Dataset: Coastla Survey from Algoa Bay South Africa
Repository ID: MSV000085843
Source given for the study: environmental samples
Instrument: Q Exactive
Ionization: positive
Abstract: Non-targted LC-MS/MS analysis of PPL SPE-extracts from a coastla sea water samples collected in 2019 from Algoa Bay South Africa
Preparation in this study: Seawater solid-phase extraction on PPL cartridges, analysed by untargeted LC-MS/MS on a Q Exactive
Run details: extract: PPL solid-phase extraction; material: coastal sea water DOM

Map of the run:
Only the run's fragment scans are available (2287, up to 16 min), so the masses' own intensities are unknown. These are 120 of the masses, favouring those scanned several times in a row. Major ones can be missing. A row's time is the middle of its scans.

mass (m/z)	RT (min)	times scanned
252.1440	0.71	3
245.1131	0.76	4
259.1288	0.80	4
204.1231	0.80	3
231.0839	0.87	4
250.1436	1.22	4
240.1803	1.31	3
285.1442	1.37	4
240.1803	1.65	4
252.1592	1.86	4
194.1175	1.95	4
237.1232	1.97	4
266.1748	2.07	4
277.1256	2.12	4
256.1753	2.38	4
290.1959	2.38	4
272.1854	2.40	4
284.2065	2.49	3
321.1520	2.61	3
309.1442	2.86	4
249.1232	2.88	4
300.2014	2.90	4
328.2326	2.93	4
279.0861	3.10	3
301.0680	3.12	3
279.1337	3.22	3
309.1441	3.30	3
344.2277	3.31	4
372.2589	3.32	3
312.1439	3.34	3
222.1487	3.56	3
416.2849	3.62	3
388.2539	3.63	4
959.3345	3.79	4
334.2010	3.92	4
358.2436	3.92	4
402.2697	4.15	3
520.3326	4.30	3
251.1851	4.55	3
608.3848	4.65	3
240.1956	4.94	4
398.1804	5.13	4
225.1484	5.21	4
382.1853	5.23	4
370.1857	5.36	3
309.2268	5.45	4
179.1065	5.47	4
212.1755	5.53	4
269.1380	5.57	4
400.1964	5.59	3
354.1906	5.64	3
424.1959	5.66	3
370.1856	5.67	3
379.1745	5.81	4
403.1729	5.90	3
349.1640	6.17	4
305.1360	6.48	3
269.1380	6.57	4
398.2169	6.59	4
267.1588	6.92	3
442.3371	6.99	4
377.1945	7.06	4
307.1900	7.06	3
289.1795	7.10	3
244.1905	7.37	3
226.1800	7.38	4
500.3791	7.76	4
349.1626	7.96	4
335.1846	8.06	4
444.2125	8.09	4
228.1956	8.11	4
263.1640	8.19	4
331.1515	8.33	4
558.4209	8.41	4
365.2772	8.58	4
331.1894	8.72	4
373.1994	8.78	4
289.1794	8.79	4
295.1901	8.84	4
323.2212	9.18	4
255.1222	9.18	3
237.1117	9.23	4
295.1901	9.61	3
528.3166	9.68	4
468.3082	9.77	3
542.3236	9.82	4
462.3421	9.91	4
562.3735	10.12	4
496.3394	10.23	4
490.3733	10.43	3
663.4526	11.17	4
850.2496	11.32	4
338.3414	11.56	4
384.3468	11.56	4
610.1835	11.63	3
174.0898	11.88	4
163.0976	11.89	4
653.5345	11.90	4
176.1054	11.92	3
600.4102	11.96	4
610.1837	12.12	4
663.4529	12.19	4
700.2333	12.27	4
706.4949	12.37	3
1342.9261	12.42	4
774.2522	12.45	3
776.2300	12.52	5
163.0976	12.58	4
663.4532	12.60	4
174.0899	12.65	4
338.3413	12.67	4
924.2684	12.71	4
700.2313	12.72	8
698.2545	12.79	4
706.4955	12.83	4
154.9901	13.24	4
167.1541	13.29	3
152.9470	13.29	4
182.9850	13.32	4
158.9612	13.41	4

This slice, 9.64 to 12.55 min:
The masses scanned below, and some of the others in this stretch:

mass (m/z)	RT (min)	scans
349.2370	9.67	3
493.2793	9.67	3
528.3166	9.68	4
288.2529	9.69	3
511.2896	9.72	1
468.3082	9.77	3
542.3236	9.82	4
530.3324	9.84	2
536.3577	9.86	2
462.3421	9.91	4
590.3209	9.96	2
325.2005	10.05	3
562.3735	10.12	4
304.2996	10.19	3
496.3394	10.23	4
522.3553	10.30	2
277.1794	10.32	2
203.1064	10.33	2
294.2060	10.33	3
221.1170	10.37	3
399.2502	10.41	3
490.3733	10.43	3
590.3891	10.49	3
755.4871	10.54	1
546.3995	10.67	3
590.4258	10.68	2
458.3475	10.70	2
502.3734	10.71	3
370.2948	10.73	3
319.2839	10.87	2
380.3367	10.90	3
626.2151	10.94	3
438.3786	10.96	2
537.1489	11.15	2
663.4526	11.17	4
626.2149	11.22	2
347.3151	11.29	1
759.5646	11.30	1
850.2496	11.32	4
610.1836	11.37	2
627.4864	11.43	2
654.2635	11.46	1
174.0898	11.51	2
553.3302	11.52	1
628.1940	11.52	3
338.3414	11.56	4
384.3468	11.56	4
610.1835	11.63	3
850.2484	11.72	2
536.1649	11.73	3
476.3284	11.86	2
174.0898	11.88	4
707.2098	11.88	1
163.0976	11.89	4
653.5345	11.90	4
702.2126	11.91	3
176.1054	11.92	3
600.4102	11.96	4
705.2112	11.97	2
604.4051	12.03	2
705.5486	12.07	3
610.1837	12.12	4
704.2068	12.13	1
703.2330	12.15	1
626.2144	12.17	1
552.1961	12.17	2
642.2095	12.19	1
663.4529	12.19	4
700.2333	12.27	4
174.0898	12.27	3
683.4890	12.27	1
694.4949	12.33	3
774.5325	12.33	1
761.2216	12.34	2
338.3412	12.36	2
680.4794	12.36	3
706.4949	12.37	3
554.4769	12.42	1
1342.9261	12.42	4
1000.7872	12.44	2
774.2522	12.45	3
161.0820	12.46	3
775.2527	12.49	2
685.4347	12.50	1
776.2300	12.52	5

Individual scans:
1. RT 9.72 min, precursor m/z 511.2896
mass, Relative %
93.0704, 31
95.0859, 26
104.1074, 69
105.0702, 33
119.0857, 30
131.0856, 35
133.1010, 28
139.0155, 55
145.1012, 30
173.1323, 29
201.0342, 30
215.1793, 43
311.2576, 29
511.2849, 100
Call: By mass alone: 131.0856 C10H11+, 119.0857 C9H11+, 105.0702 C8H9+, 104.1074 C5H14NO+, 93.0704 C7H9+. Commonly read as 104.1074 (choline), though other structures fit. No confident formula. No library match.

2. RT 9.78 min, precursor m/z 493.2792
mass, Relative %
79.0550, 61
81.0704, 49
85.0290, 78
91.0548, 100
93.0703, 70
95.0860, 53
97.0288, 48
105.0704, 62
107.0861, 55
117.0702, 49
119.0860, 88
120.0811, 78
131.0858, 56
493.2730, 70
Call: By mass alone: 120.0811 C8H10N+, 119.0860 C9H11+, 93.0703 C7H9+, 91.0548 C7H7+, 85.0290 C4H5O2+. Commonly read as 120.0811 (phenylalanine immonium), 91.0548 (benzyl or tropylium), though other structures fit. No confident formula. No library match. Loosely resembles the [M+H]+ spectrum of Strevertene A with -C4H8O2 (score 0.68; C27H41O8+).

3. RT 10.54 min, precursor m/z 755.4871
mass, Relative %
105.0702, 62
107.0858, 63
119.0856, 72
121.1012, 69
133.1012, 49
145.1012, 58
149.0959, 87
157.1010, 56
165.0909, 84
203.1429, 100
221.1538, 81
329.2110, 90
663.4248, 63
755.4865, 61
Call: By mass alone: 149.0959 C10H13O+, 121.1012 C9H13+, 119.0856 C9H11+, 107.0858 C8H11+, 105.0702 C8H9+. Tentative formulas, best first: C48H67O7+, score 0.72; C41H72O10P+, score 0.11. The first would be C48H66O7 as [M+H]+. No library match.

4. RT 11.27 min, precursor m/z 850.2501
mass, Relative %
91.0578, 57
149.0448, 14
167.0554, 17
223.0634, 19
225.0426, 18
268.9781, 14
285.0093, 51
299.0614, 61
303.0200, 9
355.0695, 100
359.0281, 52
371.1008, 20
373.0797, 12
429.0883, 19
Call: Reads as siloxane background ion. Estimated probability 0.95.

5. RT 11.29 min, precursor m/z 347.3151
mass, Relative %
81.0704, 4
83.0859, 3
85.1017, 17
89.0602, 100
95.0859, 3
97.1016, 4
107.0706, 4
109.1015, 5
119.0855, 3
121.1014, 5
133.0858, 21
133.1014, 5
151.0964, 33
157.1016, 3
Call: Likely 2-[2-(2-tetradecoxyethoxy)ethoxy]ethanol, CCCCCCCCCCCCCCOCCOCCOCCO or a close isomer (C20H42O4, [M+H]+). Estimated probability 0.70. Likely class: Organooxygen compounds.

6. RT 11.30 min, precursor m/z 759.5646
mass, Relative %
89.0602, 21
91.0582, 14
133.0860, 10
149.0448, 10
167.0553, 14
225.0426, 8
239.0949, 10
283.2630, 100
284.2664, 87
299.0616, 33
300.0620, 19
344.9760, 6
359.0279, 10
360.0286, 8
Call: By mass alone: 149.0448 C5H9O5+, 133.0860 C6H13O3+, 89.0602 C4H9O2+. Commonly read as 89.0602 (polyethylene glycol unit), though other structures fit. No confident formula. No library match.

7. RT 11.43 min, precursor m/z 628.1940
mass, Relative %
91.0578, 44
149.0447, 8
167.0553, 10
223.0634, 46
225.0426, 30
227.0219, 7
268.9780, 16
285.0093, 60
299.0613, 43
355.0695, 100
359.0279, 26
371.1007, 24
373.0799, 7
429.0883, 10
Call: Reads as siloxane background ion. Estimated probability 0.95.

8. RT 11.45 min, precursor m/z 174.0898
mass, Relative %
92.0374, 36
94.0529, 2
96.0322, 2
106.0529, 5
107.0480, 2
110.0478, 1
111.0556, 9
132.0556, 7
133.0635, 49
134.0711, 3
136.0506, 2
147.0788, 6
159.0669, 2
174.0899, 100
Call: Neutral losses: HCN to 147.0788. By mass alone: 134.0711 C7H8N3+, 132.0556 C7H6N3+. No confident formula. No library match.

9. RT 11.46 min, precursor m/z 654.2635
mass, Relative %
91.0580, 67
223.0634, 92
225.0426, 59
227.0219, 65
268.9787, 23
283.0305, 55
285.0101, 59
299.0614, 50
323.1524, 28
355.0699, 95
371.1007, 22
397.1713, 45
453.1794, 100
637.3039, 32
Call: No confident formula. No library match.

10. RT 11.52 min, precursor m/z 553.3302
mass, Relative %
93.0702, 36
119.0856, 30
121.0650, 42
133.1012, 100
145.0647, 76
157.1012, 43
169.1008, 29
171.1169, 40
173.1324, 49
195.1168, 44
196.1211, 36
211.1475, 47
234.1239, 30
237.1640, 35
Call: By mass alone: 173.1324 C13H17+, 157.1012 C12H13+, 145.0647 C10H9O+, 133.1012 C10H13+, 121.0650 C8H9O+. No confident formula. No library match.

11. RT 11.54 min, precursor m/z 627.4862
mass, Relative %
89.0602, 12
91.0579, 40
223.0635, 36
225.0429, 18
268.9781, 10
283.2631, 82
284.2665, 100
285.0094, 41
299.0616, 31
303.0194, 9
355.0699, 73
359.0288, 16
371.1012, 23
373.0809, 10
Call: Reads as siloxane background ion. Estimated probability 0.95.

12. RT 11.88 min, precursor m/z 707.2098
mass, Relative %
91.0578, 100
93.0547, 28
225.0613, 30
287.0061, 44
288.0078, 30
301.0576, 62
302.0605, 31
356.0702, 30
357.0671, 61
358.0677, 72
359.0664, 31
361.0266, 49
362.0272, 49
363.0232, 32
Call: By mass alone: 93.0547 C3H9O3+. No confident formula. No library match.

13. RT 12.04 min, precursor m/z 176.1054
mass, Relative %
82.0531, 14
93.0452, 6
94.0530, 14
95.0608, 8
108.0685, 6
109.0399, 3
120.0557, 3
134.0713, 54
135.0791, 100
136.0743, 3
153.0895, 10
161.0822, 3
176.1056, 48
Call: By mass alone: 134.0713 C7H8N3+. No confident formula. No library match.

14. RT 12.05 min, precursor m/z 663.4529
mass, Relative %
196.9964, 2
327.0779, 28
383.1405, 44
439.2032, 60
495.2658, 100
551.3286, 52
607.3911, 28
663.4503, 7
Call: Neutral losses: C4H8 to 607.3911. Tentative formulas, best first: C42H64O4P+, score 0.72. The first would be C42H63O4P as [M+H]+. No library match.

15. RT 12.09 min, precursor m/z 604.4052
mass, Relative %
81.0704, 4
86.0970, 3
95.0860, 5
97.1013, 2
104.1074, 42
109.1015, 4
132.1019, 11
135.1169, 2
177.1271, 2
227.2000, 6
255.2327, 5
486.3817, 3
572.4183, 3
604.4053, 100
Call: By mass alone: 132.1019 C6H14NO2+, 109.1015 C8H13+, 104.1074 C5H14NO+, 95.0860 C7H11+, 81.0704 C6H9+. Commonly read as 104.1074 (choline), though other structures fit. No confident formula. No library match.

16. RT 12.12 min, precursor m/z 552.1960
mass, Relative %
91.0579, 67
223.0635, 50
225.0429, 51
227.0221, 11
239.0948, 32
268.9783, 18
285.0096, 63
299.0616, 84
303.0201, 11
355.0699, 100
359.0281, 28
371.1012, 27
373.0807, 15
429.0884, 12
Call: Reads as siloxane background ion. Estimated probability 0.95.

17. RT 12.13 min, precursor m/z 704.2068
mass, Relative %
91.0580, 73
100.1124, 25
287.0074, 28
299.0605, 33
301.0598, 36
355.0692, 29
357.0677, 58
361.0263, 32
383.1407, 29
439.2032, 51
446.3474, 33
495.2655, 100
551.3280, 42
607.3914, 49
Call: By mass alone: 100.1124 C6H14N+. No confident formula. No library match.

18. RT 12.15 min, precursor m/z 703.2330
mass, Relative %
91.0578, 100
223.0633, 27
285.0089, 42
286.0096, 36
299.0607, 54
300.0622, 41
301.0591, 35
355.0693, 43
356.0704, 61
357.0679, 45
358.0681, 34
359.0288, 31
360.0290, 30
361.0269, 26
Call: No confident formula. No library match.

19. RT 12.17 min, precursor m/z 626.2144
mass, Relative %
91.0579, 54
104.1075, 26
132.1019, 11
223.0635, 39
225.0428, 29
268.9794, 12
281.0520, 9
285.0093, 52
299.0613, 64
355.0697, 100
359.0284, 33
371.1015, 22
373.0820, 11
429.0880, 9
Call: Reads as siloxane background ion. Estimated probability 0.95.

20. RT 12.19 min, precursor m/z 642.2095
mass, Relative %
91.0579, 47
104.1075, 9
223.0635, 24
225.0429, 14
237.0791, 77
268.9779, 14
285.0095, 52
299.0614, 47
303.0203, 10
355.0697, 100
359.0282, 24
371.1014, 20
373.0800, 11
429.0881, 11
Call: Reads as siloxane background ion. Estimated probability 0.95.

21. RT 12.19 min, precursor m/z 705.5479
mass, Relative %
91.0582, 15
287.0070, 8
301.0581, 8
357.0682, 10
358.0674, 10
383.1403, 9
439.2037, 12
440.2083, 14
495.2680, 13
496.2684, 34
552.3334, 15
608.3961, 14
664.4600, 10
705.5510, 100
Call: No confident formula. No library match.

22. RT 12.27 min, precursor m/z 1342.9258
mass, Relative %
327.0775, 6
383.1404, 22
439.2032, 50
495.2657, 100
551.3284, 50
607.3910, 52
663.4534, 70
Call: The ion is C84H130NO8P2+. Another ion of the same compound would help confirm this. Some main peaks are unassigned, so the spectrum may be mixed.

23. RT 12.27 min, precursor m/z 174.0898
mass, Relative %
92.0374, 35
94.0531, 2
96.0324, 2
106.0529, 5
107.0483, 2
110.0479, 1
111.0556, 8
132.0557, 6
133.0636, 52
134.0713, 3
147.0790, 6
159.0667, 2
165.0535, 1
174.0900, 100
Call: Neutral losses: HCN to 147.0790. By mass alone: 134.0713 C7H8N3+, 132.0557 C7H6N3+. No confident formula. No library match.

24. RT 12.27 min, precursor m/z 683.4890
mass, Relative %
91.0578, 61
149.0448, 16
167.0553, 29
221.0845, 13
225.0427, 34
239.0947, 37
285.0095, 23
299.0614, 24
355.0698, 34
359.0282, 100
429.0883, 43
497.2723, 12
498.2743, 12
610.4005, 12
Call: Reads as siloxane background ion. Estimated probability 0.95.

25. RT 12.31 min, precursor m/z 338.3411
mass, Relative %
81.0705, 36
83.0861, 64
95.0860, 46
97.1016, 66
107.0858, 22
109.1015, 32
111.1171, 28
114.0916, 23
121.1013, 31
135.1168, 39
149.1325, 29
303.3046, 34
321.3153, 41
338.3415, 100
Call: Neutral losses: NH3 to 321.3153, H2O + NH3 to 303.3046. C22H44NO+; most likely C22H43NO as [M+H]+. No structure assigned. Estimated probability 0.98. Likely class: Fatty Acyls.

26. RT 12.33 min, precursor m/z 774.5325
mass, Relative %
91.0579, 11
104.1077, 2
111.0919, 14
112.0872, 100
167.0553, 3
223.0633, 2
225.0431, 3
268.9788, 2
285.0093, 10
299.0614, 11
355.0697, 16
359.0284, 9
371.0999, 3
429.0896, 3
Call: Reads as siloxane background ion. A better scan would help confirm this. Estimated probability 0.93.

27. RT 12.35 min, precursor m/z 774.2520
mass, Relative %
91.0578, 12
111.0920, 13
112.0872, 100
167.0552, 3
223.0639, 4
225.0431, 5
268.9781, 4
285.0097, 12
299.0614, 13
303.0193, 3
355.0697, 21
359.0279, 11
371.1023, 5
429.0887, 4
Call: Reads as siloxane background ion. Estimated probability 0.95.

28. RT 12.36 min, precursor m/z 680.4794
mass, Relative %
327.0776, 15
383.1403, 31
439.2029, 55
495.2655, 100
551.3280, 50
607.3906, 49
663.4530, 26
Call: Likely Tris(2,4-di-tert-butylphenyl)phosphate, CC(C)(C)c1ccc(OP(=O)(Oc2ccc(C(C)(C)C)cc2C(C)(C)C)Oc2ccc(C(C)(C)C)cc2C(C)(C)C)c(C(C)(C)C)c1 (C42H63O4P, [M+NH4]+). Estimated probability 0.84. Likely class: Organic phosphoric acids and derivatives.
Ranked candidates for C42H63O4P [M+NH4]+:
Tris(2,4-di-tert-butylphenyl)phosphate, CC(C)(C)c1ccc(OP(=O)(Oc2ccc(C(C)(C)C)cc2C(C)(C)C)Oc2ccc(C(C)(C)C)cc2C(C)(C)C)c(C(C)(C)C)c1 84%
something else 16%

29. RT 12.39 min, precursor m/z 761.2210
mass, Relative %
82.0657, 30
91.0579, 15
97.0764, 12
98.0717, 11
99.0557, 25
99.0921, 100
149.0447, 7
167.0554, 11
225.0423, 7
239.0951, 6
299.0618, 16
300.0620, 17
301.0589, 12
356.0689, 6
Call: By mass alone: 99.0921 C5H11N2+, 99.0557 C4H7N2O+, 98.0717 C4H8N3+, 97.0764 C5H9N2+, 82.0657 C5H8N+. No confident formula. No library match.

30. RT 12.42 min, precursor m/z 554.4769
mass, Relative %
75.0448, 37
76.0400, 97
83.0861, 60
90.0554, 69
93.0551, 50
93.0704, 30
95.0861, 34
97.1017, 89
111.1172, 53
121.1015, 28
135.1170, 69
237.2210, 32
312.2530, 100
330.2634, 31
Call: [M+H]+ of C33H63NO5; a weak lead is CC(C)CCCCCCCCCCCC(=O)OC(CCCCCCCCCCC(C)C)CC(=O)NCC(=O)O or something close to it. Estimated probability 0.51. Likely class: Carboxylic acids and derivatives.

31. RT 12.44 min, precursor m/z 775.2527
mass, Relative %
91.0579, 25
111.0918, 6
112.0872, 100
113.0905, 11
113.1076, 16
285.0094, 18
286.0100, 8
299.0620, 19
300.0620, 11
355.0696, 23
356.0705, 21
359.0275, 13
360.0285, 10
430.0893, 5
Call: Reads as siloxane background ion. Estimated probability 0.95.

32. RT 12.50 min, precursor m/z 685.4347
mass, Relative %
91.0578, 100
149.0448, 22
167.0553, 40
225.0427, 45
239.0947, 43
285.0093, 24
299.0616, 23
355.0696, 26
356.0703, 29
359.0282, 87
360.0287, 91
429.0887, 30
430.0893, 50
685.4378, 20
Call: Tentative composition C42H63NaO4P+. Another ion of the same compound would help confirm this.

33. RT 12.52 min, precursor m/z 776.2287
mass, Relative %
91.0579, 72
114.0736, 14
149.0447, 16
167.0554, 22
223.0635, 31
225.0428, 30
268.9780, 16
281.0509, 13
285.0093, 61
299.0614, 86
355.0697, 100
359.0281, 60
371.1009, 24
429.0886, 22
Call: By mass alone: 149.0447 C5H9O5+. No confident formula. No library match.

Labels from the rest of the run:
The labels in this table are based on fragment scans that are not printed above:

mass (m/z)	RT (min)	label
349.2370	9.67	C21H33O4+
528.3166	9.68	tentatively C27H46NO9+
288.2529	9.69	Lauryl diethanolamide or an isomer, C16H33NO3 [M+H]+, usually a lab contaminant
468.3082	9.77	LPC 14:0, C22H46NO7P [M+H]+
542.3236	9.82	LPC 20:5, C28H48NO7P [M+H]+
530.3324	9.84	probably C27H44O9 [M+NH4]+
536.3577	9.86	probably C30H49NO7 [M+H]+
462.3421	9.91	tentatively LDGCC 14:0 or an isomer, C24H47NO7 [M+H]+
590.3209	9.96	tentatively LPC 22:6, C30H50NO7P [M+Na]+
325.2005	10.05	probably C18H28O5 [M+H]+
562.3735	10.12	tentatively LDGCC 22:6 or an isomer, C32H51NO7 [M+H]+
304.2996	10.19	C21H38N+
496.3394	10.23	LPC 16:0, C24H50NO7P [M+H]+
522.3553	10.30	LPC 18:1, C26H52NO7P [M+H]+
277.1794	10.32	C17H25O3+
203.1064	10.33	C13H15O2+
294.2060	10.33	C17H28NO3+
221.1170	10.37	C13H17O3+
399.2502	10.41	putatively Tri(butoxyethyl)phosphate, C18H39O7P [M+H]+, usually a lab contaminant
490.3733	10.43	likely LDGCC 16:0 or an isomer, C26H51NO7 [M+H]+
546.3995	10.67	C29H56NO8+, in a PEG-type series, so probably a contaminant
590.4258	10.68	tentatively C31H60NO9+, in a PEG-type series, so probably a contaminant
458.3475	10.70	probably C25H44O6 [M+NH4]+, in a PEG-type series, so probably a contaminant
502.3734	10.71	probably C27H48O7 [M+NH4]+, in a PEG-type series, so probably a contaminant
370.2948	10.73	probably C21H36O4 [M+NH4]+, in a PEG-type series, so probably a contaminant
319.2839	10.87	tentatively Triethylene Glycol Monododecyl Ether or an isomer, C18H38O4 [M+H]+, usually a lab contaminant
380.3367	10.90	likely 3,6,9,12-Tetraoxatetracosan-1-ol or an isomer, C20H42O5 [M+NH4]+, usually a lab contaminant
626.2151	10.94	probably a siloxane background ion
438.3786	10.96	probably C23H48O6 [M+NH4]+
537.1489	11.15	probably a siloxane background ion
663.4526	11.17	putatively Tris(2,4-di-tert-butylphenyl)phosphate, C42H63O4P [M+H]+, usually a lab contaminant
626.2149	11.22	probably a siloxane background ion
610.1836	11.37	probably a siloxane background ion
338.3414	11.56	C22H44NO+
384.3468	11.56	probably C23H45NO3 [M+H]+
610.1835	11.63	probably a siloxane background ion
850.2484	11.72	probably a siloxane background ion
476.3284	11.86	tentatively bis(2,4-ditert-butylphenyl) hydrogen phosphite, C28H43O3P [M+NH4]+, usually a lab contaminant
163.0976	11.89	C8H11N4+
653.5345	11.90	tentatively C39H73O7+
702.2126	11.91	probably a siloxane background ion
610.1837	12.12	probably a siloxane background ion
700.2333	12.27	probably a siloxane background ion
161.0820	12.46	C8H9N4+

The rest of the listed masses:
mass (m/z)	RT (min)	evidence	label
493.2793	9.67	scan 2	unknown
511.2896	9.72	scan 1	unknown
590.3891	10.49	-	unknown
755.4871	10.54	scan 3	unknown
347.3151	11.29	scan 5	likely 2-[2-(2-tetradecoxyethoxy)ethoxy]ethanol or an isomer, C20H42O4 [M+H]+, usually a lab contaminant
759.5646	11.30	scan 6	unknown
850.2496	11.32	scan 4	probably a siloxane background ion
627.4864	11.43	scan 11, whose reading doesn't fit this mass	unknown
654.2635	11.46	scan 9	unknown
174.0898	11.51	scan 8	unknown
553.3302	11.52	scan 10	unknown
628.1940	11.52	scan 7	probably a siloxane background ion
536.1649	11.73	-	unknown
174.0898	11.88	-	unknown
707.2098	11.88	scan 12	unknown
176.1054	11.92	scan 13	unknown
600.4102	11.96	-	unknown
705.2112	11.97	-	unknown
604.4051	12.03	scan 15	unknown
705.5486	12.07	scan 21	unknown
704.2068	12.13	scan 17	unknown
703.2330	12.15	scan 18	unknown
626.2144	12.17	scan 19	probably a siloxane background ion
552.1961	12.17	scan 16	probably a siloxane background ion
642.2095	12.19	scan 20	probably a siloxane background ion
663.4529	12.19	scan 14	unknown
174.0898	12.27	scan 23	unknown
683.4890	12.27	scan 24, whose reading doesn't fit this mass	unknown
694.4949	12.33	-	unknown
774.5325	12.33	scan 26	probably a siloxane background ion
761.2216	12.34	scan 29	unknown
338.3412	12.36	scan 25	probably C22H43NO [M+H]+
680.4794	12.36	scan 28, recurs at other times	likely Tris(2,4-di-tert-butylphenyl)phosphate, C42H63O4P [M+NH4]+, usually a lab contaminant (perhaps background, or a peak's tail)
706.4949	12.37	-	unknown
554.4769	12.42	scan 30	tentatively CC(C)CCCCCCCCCCCC(=O)OC(CCCCCCCCCCC(C)C)CC(=O)NCC(=O)O or an isomer, C33H63NO5 [M+H]+
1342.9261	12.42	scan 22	probably C84H130NO8P2+ (the spectrum may be mixed)
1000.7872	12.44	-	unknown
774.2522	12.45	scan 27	probably a siloxane background ion
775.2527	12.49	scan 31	probably a siloxane background ion
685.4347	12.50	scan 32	tentatively C42H63NaO4P+
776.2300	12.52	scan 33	unknown